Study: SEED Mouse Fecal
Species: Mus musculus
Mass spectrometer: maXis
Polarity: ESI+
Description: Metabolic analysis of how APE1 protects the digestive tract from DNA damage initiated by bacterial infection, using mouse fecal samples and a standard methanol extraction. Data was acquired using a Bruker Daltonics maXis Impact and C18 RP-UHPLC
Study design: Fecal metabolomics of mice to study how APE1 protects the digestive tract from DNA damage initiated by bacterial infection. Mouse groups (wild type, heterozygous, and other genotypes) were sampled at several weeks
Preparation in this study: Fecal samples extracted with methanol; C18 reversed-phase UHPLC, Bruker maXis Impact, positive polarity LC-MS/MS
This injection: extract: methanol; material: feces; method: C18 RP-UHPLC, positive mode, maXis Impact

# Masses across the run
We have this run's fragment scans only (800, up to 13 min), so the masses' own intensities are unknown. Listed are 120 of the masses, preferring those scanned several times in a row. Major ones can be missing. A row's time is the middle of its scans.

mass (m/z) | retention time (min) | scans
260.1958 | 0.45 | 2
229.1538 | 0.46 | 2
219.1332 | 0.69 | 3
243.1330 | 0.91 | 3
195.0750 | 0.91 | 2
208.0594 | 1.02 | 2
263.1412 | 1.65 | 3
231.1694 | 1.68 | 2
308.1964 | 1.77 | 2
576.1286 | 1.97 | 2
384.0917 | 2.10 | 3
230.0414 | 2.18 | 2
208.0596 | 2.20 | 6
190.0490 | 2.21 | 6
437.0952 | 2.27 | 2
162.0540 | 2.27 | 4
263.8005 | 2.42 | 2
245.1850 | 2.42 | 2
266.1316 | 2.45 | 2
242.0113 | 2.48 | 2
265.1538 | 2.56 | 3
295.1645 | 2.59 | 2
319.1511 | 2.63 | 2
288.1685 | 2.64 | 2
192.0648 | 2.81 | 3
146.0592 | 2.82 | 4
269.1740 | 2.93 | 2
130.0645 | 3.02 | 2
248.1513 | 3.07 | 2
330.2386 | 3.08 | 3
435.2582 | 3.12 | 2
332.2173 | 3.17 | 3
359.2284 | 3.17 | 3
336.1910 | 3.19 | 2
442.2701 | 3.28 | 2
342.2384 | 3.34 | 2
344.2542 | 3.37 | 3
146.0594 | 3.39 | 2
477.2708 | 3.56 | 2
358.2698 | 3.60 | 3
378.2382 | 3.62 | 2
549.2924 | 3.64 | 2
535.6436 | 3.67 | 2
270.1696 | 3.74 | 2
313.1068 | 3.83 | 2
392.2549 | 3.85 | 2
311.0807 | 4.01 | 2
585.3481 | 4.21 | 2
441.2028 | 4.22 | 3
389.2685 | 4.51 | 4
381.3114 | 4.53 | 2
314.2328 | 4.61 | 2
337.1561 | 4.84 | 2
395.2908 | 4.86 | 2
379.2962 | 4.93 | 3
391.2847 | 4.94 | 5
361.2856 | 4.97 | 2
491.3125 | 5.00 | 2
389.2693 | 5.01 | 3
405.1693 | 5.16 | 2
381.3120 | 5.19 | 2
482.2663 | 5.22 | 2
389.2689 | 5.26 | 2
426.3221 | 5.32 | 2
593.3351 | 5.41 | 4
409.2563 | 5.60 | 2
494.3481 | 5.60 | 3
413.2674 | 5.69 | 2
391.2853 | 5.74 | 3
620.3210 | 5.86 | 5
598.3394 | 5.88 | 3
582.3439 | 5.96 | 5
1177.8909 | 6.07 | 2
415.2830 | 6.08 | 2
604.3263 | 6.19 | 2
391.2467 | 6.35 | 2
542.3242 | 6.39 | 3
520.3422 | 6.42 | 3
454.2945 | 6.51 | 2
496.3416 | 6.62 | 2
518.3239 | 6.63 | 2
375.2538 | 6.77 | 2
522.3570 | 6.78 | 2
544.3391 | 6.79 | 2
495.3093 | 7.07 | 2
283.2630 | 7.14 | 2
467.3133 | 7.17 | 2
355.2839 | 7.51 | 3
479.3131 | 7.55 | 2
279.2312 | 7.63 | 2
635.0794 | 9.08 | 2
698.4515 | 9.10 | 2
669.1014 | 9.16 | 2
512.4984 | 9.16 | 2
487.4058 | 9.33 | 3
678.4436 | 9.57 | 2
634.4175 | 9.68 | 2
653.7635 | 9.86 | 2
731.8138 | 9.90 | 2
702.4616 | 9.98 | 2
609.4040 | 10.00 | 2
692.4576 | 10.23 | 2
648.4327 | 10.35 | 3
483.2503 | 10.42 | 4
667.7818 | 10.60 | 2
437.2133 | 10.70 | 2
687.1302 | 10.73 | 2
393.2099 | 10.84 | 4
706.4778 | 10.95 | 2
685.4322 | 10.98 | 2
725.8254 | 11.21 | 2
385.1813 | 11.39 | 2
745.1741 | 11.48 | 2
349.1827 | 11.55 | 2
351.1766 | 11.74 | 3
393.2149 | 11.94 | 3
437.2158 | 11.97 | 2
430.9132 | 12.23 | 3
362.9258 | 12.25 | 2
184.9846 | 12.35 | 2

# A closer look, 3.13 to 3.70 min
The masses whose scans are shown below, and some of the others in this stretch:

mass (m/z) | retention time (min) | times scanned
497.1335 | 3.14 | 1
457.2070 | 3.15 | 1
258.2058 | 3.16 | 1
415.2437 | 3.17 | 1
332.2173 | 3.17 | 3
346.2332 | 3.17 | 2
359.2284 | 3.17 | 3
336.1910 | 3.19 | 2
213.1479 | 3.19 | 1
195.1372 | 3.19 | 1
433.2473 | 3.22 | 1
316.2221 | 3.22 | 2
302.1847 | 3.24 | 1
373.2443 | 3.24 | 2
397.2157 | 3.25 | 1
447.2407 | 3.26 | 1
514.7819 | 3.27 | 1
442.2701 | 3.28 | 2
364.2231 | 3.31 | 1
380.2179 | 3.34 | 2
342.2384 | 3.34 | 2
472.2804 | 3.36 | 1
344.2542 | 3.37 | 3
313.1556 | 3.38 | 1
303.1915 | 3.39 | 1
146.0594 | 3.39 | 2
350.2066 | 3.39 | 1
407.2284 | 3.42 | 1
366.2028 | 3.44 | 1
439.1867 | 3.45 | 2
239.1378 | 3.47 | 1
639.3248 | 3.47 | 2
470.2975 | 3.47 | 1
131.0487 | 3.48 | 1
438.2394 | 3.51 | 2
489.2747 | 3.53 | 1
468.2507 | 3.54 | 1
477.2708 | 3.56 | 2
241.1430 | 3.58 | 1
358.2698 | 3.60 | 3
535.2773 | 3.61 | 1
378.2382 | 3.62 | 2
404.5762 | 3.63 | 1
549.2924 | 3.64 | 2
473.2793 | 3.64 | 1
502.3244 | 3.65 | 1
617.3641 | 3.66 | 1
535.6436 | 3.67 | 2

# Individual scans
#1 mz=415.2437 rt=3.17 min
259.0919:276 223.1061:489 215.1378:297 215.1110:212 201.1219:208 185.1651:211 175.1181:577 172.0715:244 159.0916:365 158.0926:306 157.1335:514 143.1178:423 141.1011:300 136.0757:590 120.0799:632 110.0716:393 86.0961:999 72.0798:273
By mass alone: 86.0961 C5H12N+, 72.0798 C4H10N+. Commonly read as 86.0961 (leucine or isoleucine immonium), though other structures fit. Candidate ion formulas, none certain: C20H35N2O7+, score 0.13. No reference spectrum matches.

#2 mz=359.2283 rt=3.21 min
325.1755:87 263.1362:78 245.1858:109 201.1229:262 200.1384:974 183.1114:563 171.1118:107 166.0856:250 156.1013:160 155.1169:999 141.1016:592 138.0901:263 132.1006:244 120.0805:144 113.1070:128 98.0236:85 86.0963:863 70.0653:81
Likely formula C16H30N4O5 ([M+H]+, ion C16H31N4O5+). Estimated probability 0.97. Likely class: Polypeptides.
Peaks: 70.0653: C4H8N+; 86.0963: C5H12N+; 98.0236: C4H4NO2+; 113.1070: C6H13N2+; 120.0805: C8H10N+; 132.1006: C6H14NO2+; 138.0901: C8H12NO+; 141.1016: C7H13N2O+; 155.1169: C8H15N2O+; 156.1013: C8H14NO2+; 166.0856: C9H12NO2+ loss of C7H19N3O3; 171.1118: C8H15N2O2+ loss of C8H16N2O3; 183.1114: C9H15N2O2+ loss of C7H16N2O3; 200.1384: C9H18N3O2+ loss of C7H13NO3; 201.1229: C9H17N2O3+ loss of C7H14N2O2; 245.1858: C12H25N2O3+ loss of C4H6N2O2

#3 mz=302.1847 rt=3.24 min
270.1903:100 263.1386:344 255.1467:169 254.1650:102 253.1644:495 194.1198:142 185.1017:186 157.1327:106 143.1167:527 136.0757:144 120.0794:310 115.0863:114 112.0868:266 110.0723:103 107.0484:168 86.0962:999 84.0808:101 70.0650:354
By mass alone: 115.0863 C5H11N2O+, 86.0962 C5H12N+, 84.0808 C5H10N+, 70.0650 C4H8N+. Commonly read as 86.0962 (leucine or isoleucine immonium), 70.0650 (proline immonium), though other structures fit. No formula scored well. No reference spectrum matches.

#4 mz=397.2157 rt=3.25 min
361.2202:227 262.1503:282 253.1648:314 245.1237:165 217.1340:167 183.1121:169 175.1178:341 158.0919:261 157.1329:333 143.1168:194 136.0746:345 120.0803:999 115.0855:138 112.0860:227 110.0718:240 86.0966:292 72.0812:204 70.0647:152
Ion formula probably C23H29N2O4+. This spectrum alone may not be enough to confirm it. Estimated probability 0.56.
Peaks: 70.0647: C4H8N+; 72.0812: C4H10N+; 86.0966: C5H12N+; 115.0855: C5H11N2O+; 120.0803: C8H10N+; 136.0746: C8H10NO+; 143.1168: C7H15N2O+; 157.1329: C8H17N2O+; 183.1121: C9H15N2O2+; 217.1340: C13H17N2O+ loss of C10H12O3

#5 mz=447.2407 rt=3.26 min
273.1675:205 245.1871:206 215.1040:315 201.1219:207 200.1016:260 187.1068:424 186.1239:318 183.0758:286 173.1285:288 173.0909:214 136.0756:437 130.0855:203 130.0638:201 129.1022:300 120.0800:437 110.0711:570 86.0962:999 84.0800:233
By mass alone: 86.0962 C5H12N+, 84.0800 C5H10N+. Commonly read as 86.0962 (leucine or isoleucine immonium), 84.0800 (lysine or pipecolate immonium), though other structures fit. No formula scored well. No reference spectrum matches.

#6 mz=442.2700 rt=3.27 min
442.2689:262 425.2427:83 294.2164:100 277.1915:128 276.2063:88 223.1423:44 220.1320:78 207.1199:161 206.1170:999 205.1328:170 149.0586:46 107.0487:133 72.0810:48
Likely formula C25H35N3O4 ([M+H]+, ion C25H36N3O4+). Estimated probability 0.87.
Peaks: 72.0810: C4H10N+; 107.0487: C7H7O+; 149.0586: C9H9O2+; 205.1328: C12H17N2O+; 206.1170: C12H16NO2+; 220.1320: C13H18NO2+; 223.1423: C12H19N2O2+; 276.2063: C16H26N3O+ loss of C9H10O3; 294.2164: C16H28N3O2+ loss of C9H8O2; 425.2427: C25H33N2O4+ loss of NH3; 442.2689: precursor
Possible structures for C25H35N3O4 [M+H]+ (probability): NCCCCN(CCCNC(=O)CCc1ccc(O)cc1)C(=O)CCc1ccc(O)cc1 (in silico) 11%; O=C(CCc1ccc(O)cc1)NCCCCNCCCNC(=O)CCc1ccc(O)cc1 (in silico) 5%; none of these 84%

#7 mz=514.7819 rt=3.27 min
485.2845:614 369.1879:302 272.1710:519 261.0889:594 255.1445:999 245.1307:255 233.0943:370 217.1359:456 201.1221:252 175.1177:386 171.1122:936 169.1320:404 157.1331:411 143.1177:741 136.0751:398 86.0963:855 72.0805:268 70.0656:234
By mass alone: 86.0963 C5H12N+, 72.0805 C4H10N+, 70.0656 C4H8N+. Commonly read as 86.0963 (leucine or isoleucine immonium), 70.0656 (proline immonium), though other structures fit. No formula scored well. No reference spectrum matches.

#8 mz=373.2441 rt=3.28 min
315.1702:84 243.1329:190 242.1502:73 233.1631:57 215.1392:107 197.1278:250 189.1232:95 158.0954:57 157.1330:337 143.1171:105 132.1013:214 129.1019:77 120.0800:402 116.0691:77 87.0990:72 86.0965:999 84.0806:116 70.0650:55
Likely formula C17H32N4O5 ([M+H]+, ion C17H33N4O5+). This scan alone may not settle the call. Estimated probability 0.90.
Peaks: 70.0650: C4H8N+; 84.0806: C5H10N+; 86.0965: C5H12N+; 120.0800: C8H10N+; 129.1019: C6H13N2O+; 132.1013: C6H14NO2+; 143.1171: C7H15N2O+; 157.1330: C8H17N2O+; 158.0954: C11H12N+; 189.1232: C8H17N2O3+ loss of C9H16N2O2; 197.1278: C10H17N2O2+ loss of C7H16N2O3; 215.1392: C10H19N2O3+ loss of C7H14N2O2; 233.1631: C14H21N2O+; 242.1502: C11H20N3O3+ loss of C6H13NO2; 243.1329: C11H19N2O4+ loss of C6H14N2O

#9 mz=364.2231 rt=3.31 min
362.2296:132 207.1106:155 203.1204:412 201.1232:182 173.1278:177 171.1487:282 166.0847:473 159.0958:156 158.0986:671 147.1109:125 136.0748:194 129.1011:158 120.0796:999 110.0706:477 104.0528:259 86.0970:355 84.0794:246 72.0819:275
Likely formula C19H29N3O4 ([M+H]+, ion C19H30N3O4+). Estimated probability 0.77. Likely class: Polypeptides.
Peaks: 72.0819: C4H10N+; 84.0794: C5H10N+; 86.0970: C5H12N+; 110.0706: C5H8N3+; 120.0796: C8H10N+; 129.1011: C6H13N2O+; 136.0748: C8H10NO+; 147.1109: C6H15N2O2+; 166.0847: C9H12NO2+ loss of C10H18N2O2; 171.1487: C9H19N2O+ loss of C10H11NO3; 173.1278: C8H17N2O2+ loss of C11H13NO2; 201.1232: C9H17N2O3+ loss of C10H13NO; 207.1106: C11H15N2O2+ loss of C8H15NO2

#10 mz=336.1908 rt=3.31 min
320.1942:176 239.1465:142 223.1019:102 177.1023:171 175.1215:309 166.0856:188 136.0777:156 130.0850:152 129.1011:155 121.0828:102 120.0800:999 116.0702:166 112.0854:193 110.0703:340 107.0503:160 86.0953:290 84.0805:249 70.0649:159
Tentatively Leu-Gly-Phe, CC(C)CC(N)C(=O)NCC(=O)NC(Cc1ccccc1)C(=O)O or a related isomer (C17H25N3O4, [M+H]+). Estimated probability 0.50.
Peaks: 70.0649: C4H8N+; 84.0805: C5H10N+; 86.0953: C5H12N+; 107.0503: C7H7O+; 110.0703: C5H8N3+; 112.0854: C5H10N3+; 116.0702: C5H10NO2+; 120.0800: C8H10N+; 129.1011: C6H13N2O+; 130.0850: C6H12NO2+; 166.0856: C9H12NO2+ loss of C8H14N2O2; 175.1215: C11H15N2+ loss of C6H11NO4; 177.1023: C10H13N2O+ loss of C7H13NO3
Possible structures for C17H25N3O4 [M+H]+ (probability): Leu-Gly-Phe, CC(C)CC(N)C(=O)NCC(=O)NC(Cc1ccccc1)C(=O)O 34%; Gly-Leu-Phe, CC(C)CC(NC(=O)CN)C(=O)NC(Cc1ccccc1)C(=O)O 13%; none of these 53%

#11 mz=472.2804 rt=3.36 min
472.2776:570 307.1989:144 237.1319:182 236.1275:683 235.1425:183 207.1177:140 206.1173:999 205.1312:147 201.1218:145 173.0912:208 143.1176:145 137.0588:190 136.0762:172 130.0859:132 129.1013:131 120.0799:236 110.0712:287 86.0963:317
Likely formula C26H37N3O5 ([M+H]+, ion C26H38N3O5+). Estimated probability 0.87.
Peaks: 86.0963: C5H12N+; 110.0712: C5H8N3+; 120.0799: C8H10N+; 129.1013: C6H13N2O+; 130.0859: C6H12NO2+; 136.0762: C8H10NO+; 137.0588: C8H9O2+; 143.1176: C7H15N2O+; 173.0912: C7H13N2O3+; 201.1218: C9H17N2O3+; 205.1312: C12H17N2O+; 206.1173: C12H16NO2+; 235.1425: C13H19N2O2+; 236.1275: C13H18NO3+; 307.1989: C17H27N2O3+ loss of C9H11NO2; 472.2776: precursor

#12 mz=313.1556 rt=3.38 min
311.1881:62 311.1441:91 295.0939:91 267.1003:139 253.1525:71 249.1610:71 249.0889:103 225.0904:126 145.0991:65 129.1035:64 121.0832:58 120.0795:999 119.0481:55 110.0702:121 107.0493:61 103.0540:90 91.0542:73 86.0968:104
Likely formula C18H20N2O3 ([M+H]+, ion C18H21N2O3+). Estimated probability 0.84. Likely class: Carboxylic acids and derivatives.
Peaks: 86.0968: C5H12N+; 91.0542: C7H7+; 103.0540: C8H7+; 107.0493: C7H7O+; 119.0481: C8H7O+ loss of C10H14N2O2; 120.0795: C8H10N+ loss of C10H11NO3; 129.1035: C6H13N2O+ loss of C12H8O2; 145.0991: C11H13+ loss of C7H8N2O3; 225.0904: C15H13O2+ loss of C3H8N2O; 249.0889: C17H13O2+; 267.1003: C17H15O3+ loss of CH6N2
Possible structures for C18H20N2O3 [M+H]+ (probability): Phe-Phe, NC(Cc1ccccc1)C(=O)NC(Cc1ccccc1)C(=O)O 38%; none of these 62%

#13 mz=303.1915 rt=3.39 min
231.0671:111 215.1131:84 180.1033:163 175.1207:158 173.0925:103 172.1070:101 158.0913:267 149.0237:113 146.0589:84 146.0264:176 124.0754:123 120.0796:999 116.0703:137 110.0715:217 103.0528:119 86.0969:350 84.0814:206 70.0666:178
By mass alone: 116.0703 C5H10NO2+, 86.0969 C5H12N+, 84.0814 C5H10N+, 70.0666 C4H8N+. Commonly read as 86.0969 (leucine or isoleucine immonium), 84.0814 (lysine or pipecolate immonium), 70.0666 (proline immonium), though other structures fit. No formula scored well. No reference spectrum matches.

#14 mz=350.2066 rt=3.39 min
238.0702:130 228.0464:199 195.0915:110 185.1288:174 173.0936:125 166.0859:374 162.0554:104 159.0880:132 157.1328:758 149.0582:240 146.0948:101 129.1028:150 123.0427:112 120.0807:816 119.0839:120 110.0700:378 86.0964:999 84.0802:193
Ion formula probably C18H28N3O4+. Estimated probability 0.56.
Peaks: 84.0802: C5H10N+; 86.0964: C5H12N+; 110.0700: C5H8N3+; 119.0839: C9H11+; 120.0807: C8H10N+; 123.0427: C7H7O2+; 129.1028: C6H13N2O+; 146.0948: C10H12N+; 157.1328: C8H17N2O+ loss of C10H11NO3; 162.0554: C9H8NO2+ loss of C9H20N2O2; 166.0859: C9H12NO2+ loss of C9H16N2O2; 185.1288: C9H17N2O2+ loss of C9H11NO2
Possible structures for C18H27N3O4 [M+H]+ (probability): Leu-Ala-Phe, CC(C)CC(N)C(=O)NC(C)C(=O)NC(Cc1ccccc1)C(=O)O 21%; Ala-Leu-Phe, CC(C)CC(NC(=O)C(C)N)C(=O)NC(Cc1ccccc1)C(=O)O 10%; Ile-Ala-Phe, CCC(C)C(N)C(=O)NC(C)C(=O)NC(Cc1ccccc1)C(=O)O 7%; Ala-Ile-Phe, CCC(C)C(NC(=O)C(C)N)C(=O)NC(Cc1ccccc1)C(=O)O 5%; none of these 57%

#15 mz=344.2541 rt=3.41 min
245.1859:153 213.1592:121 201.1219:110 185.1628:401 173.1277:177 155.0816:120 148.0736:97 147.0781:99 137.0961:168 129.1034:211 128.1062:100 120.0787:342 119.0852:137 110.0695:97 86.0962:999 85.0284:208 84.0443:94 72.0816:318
Ion formula probably C17H34N3O4+. Estimated probability 0.80.
Peaks: 72.0816: C4H10N+; 84.0443: C4H6NO+; 85.0284: C4H5O2+; 86.0962: C5H12N+; 110.0695: C5H8N3+; 119.0852: C9H11+; 120.0787: C8H10N+; 128.1062: C7H14NO+; 129.1034: C6H13N2O+; 137.0961: C9H13O+; 148.0736: C9H10NO+; 155.0816: C7H11N2O2+ loss of C10H23NO2; 173.1277: C8H17N2O2+ loss of C9H17NO2; 185.1628: C10H21N2O+ loss of C7H13NO3; 201.1219: C9H17N2O3+ loss of C8H17NO; 213.1592: C11H21N2O2+ loss of C6H13NO2; 245.1859: C12H25N2O3+ loss of C5H9NO
Possible structures for C17H33N3O4 [M+H]+ (probability): Leu-Val-Ile, CCC(C)C(NC(=O)C(NC(=O)C(N)CC(C)C)C(C)C)C(=O)O 13%; Ile-Val-Leu, CCC(C)C(N)C(=O)NC(C(=O)NC(CC(C)C)C(=O)O)C(C)C 7%; Val-Ile-Ile, CCC(C)C(NC(=O)C(NC(=O)C(N)C(C)C)C(C)CC)C(=O)O 5%; CCCC(N)C(=O)NC(C(=O)NC(C(=O)O)C(C)CC)C(C)CC (in silico) 3%; none of these 72%

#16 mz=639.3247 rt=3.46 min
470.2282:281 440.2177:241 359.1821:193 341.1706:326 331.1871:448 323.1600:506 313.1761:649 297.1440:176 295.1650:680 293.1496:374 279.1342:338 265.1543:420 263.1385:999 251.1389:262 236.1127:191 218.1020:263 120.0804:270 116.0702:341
Ion formula probably C30H47N4O11+. Estimated probability 0.64.
Peaks: 116.0702: C5H10NO2+; 120.0804: C8H10N+; 218.1020: C9H16NO5+; 236.1127: C9H18NO6+; 251.1389: C13H19N2O3+; 263.1385: C14H19N2O3+; 265.1543: C14H21N2O3+; 295.1650: C15H23N2O4+; 297.1440: C14H21N2O5+
Possible structures for C30H46N4O11 [M+H]+ (probability): CC(C)CC(NC(=O)C(NCC(=O)C(O)C(O)C(O)CO)C(C)O)C(=O)NC(Cc1ccccc1)C(=O)N1CCCC1C(=O)O (in silico) 14%; none of these 86%

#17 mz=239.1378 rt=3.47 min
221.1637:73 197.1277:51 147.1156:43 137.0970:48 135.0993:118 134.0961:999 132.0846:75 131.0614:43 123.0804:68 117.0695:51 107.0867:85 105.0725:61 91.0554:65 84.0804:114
By mass alone: 107.0867 C8H11+, 84.0804 C5H10N+. Candidate ion formulas, none certain: C12H19N2O3+, score 0.29. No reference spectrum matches.

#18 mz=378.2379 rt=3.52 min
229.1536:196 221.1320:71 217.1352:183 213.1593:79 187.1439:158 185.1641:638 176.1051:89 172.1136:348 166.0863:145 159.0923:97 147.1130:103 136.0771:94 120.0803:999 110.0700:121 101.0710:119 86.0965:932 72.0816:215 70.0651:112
Tentatively Val-Leu-Phe, CC(C)CC(NC(=O)C(N)C(C)C)C(=O)NC(Cc1ccccc1)C(=O)O or a related isomer (C20H31N3O4, [M+H]+). Estimated probability 0.51.
Peaks: 70.0651: C4H8N+; 72.0816: C4H10N+; 86.0965: C5H12N+; 101.0710: C4H9N2O+; 110.0700: C5H8N3+; 120.0803: C8H10N+; 147.1130: C6H15N2O2+; 159.0923: C10H11N2+; 166.0863: C9H12NO2+; 176.1051: C11H14NO+; 185.1641: C10H21N2O+ loss of C10H11NO3; 187.1439: C9H19N2O2+ loss of C11H13NO2; 213.1593: C11H21N2O2+ loss of C9H11NO2; 217.1352: C13H17N2O+ loss of C7H15NO3; 221.1320: C17H17+; 229.1536: C11H21N2O3+ loss of C9H11NO

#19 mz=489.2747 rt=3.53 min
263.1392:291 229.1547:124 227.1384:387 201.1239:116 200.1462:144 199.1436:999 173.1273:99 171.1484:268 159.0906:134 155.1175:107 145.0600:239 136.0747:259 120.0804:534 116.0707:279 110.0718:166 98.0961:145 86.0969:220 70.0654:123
By mass alone: 116.0707 C5H10NO2+, 98.0961 C6H12N+, 86.0969 C5H12N+, 70.0654 C4H8N+. Commonly read as 86.0969 (leucine or isoleucine immonium), though other structures fit. No formula scored well. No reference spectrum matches.

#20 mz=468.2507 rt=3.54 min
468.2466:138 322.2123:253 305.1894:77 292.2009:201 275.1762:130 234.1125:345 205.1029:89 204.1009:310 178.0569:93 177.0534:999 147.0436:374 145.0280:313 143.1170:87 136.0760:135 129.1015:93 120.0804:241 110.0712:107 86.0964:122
Tentatively COc1cc(C=CC(=O)NCCCCNCCCNC(=O)C=Cc2ccc(O)cc2)ccc1O or a related isomer (C26H33N3O5, [M+H]+). Estimated probability 0.52.
Peaks: 86.0964: C5H12N+; 110.0712: C5H8N3+; 120.0804: C8H10N+; 129.1015: C6H13N2O+; 136.0760: C8H10NO+; 143.1170: C7H15N2O+; 145.0280: C9H5O2+; 147.0436: C9H7O2+; 177.0534: C10H9O3+; 204.1009: C12H14NO2+; 234.1125: C13H16NO3+; 292.2009: C16H26N3O2+ loss of C10H8O3; 305.1894: C22H25O+ loss of C4H9N3O4; 468.2466: precursor
Possible structures for C26H33N3O5 [M+H]+ (probability): COc1cc(C=CC(=O)NCCCCNCCCNC(=O)C=Cc2ccc(O)cc2)ccc1O 6%; COc1cc(C=CC(=O)NCCCNCCCCNC(=O)C=Cc2ccc(O)cc2)ccc1O 5%; COc1cc(C=CC(=O)N(CCCCN)CCCNC(=O)C=Cc2ccc(O)cc2)ccc1O 4%; COc1cc(C=CC(=O)N(CCCN)CCCCNC(=O)C=Cc2ccc(O)cc2)ccc1O 4%; COc1cc(C=CC(=O)NCCCN(CCCCN)C(=O)C=Cc2ccc(O)cc2)ccc1O 3%; none of these 78%

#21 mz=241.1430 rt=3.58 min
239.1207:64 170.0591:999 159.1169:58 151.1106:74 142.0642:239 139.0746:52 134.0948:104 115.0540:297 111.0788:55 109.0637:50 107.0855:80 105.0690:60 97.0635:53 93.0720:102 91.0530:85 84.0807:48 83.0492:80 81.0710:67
By mass alone: 81.0710 C6H9+. Candidate ion formulas, none certain: C14H17N4+, score 0.13. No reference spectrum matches.

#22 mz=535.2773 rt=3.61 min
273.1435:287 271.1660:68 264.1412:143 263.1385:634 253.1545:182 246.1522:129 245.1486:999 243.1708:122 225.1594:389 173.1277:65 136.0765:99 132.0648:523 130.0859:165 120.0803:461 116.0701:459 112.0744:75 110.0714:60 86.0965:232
Likely formula C26H38N4O8 ([M+H]+, ion C26H39N4O8+). Estimated probability 0.86. Likely class: Polypeptides. This scan alone may not settle the call.
Peaks: 86.0965: C5H12N+; 110.0714: C5H8N3+; 112.0744: C6H10NO+; 116.0701: C5H10NO2+; 120.0803: C8H10N+; 130.0859: C6H12NO2+; 132.0648: C5H10NO3+; 136.0765: C8H10NO+; 173.1277: C8H17N2O2+; 225.1594: C12H21N2O2+; 243.1708: C12H23N2O3+; 245.1486: C11H21N2O4+; 253.1545: C13H21N2O3+; 263.1385: C14H19N2O3+; 273.1435: C12H21N2O5+

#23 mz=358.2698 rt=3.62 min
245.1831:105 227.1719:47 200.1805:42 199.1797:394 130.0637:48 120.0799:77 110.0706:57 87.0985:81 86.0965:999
Likely formula C18H35N3O4 ([M+H]+, ion C18H36N3O4+). Estimated probability 0.93.
Peaks: 86.0965: C5H12N+; 110.0706: C5H8N3+; 120.0799: C8H10N+; 130.0637: C9H8N+; 199.1797: C11H23N2O+ loss of C7H13NO3; 245.1831: C12H25N2O3+ loss of C6H11NO
Possible structures for C18H35N3O4 [M+H]+ (probability): Leu-leu-leu, CC(C)CC(N)C(=O)NC(CC(C)C)C(=O)NC(CC(C)C)C(=O)O 15%; Ile-Ile-Ile, CCC(C)C(N)C(=O)NC(C(=O)NC(C(=O)O)C(C)CC)C(C)CC 4%; none of these 81%

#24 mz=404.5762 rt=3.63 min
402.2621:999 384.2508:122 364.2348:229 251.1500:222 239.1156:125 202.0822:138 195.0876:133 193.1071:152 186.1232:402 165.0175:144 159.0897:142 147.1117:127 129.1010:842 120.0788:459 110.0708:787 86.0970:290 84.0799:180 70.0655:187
By mass alone: 86.0970 C5H12N+, 84.0799 C5H10N+, 70.0655 C4H8N+. Commonly read as 86.0970 (leucine or isoleucine immonium), 84.0799 (lysine or pipecolate immonium), 70.0655 (proline immonium), though other structures fit. No formula scored well. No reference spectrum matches.

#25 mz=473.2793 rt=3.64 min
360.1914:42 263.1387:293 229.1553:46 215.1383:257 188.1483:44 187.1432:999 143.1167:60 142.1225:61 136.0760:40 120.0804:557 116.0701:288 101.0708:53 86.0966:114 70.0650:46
Ion formula probably C22H41N4O5S+. This spectrum alone may not be enough to confirm it. Estimated probability 0.66.
Peaks: 70.0650: C4H8N+; 86.0966: C5H12N+; 101.0708: C4H9N2O+; 116.0701: C5H10NO2+; 120.0804: C8H10N+; 136.0760: C8H10NO+; 142.1225: C8H16NO+; 143.1167: C7H15N2O+; 187.1432: C9H19N2O2+; 215.1383: C10H19N2O3+; 229.1553: C11H21N2O3+; 263.1387: C14H19N2O3+; 360.1914: C16H30N3O4S+ loss of C6H11NO

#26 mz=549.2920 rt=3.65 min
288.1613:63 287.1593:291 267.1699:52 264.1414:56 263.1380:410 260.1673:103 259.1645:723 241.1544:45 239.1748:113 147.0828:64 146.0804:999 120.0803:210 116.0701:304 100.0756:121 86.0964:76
Ion formula probably C27H41N4O8+. Estimated probability 0.63.
Peaks: 86.0964: C5H12N+; 100.0756: C5H10NO+; 116.0701: C5H10NO2+; 120.0803: C8H10N+; 146.0804: C6H12NO3+; 239.1748: C13H23N2O2+; 241.1544: C12H21N2O3+; 259.1645: C12H23N2O4+; 263.1380: C14H19N2O3+; 267.1699: C14H23N2O3+; 287.1593: C13H23N2O5+

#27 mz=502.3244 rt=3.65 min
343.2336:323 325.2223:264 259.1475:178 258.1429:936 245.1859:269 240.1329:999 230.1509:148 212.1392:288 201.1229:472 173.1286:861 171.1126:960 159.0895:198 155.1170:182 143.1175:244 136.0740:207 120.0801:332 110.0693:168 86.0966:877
Ion formula probably C23H44N5O7+. Estimated probability 0.65.
Peaks: 86.0966: C5H12N+; 110.0693: C5H8N3+; 120.0801: C8H10N+; 143.1175: C7H15N2O+; 155.1170: C8H15N2O+; 159.0895: C10H11N2+; 171.1126: C8H15N2O2+; 173.1286: C8H17N2O2+; 201.1229: C9H17N2O3+; 212.1392: C10H18N3O2+; 240.1329: C11H18N3O3+; 245.1859: C12H25N2O3+

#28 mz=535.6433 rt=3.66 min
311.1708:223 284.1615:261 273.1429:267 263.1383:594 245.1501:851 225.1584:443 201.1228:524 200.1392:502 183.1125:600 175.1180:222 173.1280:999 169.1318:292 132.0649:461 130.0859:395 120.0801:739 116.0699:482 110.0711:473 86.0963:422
By mass alone: 132.0649 C5H10NO3+, 116.0699 C5H10NO2+, 86.0963 C5H12N+. Commonly read as 86.0963 (leucine or isoleucine immonium), though other structures fit. No formula scored well. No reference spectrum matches.

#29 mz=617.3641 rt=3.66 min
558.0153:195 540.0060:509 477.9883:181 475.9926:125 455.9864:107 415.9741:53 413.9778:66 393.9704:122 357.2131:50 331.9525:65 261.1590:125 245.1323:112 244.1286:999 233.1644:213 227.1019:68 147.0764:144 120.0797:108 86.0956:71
Likely formula C31H48N6O7 ([M+H]+, ion C31H49N6O7+). Estimated probability 0.88.
Peaks: 86.0956: C5H12N+; 120.0797: C8H10N+; 147.0764: C5H11N2O3+; 233.1644: C14H21N2O+; 244.1286: C10H18N3O4+; 261.1590: C15H21N2O2+

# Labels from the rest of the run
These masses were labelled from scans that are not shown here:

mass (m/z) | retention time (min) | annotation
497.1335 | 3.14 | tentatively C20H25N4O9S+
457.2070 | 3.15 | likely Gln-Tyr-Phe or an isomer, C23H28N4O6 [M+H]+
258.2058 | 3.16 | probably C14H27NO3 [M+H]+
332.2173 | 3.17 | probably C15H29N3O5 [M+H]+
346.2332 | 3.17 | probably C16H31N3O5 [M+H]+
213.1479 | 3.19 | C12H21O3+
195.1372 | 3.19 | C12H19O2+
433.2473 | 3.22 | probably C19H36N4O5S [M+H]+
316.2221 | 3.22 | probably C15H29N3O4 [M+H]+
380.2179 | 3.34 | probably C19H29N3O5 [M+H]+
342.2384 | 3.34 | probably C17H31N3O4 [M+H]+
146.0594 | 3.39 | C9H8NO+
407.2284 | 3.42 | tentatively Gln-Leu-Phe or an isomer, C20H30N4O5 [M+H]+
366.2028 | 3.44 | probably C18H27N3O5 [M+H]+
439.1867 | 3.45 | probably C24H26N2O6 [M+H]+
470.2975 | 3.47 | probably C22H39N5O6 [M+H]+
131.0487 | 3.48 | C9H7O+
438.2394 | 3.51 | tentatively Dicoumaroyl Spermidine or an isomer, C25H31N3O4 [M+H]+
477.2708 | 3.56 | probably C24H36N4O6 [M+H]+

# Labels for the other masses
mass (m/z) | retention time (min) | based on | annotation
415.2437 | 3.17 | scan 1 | not assigned
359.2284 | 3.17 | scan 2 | probably C16H30N4O5 [M+H]+
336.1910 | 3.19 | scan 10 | tentatively Leu-Gly-Phe or an isomer, C17H25N3O4 [M+H]+
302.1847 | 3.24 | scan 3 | not assigned
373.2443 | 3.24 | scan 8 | probably C17H32N4O5 [M+H]+
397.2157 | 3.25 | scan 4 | tentatively C23H29N2O4+
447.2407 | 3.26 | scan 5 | not assigned
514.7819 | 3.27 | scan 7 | not assigned
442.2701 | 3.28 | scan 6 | probably C25H35N3O4 [M+H]+
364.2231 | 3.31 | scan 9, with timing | probably C19H29N3O4 [M+H]+, though it may just be [M+Na]+ of the molecule that gives 342.2384 (C17H31N3O4)
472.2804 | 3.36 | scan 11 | probably C26H37N3O5 [M+H]+
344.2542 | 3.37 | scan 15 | tentatively C17H34N3O4+
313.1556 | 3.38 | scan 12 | probably C18H20N2O3 [M+H]+
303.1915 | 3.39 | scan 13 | not assigned
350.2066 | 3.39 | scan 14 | tentatively C18H28N3O4+
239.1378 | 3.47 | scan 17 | not assigned
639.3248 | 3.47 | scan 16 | tentatively C30H47N4O11+
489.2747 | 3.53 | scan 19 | not assigned
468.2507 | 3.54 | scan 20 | tentatively COc1cc(C=CC(=O)NCCCCNCCCNC(=O)C=Cc2ccc(O)cc2)ccc1O or an isomer, C26H33N3O5 [M+H]+
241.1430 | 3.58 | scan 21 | not assigned
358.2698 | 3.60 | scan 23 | probably C18H35N3O4 [M+H]+
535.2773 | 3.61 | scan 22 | probably C26H38N4O8 [M+H]+
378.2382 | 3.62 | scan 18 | tentatively Val-Leu-Phe or an isomer, C20H31N3O4 [M+H]+
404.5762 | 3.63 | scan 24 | not assigned
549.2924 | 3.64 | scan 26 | tentatively C27H41N4O8+
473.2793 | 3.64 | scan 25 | tentatively C22H41N4O5S+
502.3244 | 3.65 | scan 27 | tentatively C23H44N5O7+
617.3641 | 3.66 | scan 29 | probably C31H48N6O7 [M+H]+
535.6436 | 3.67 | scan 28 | not assigned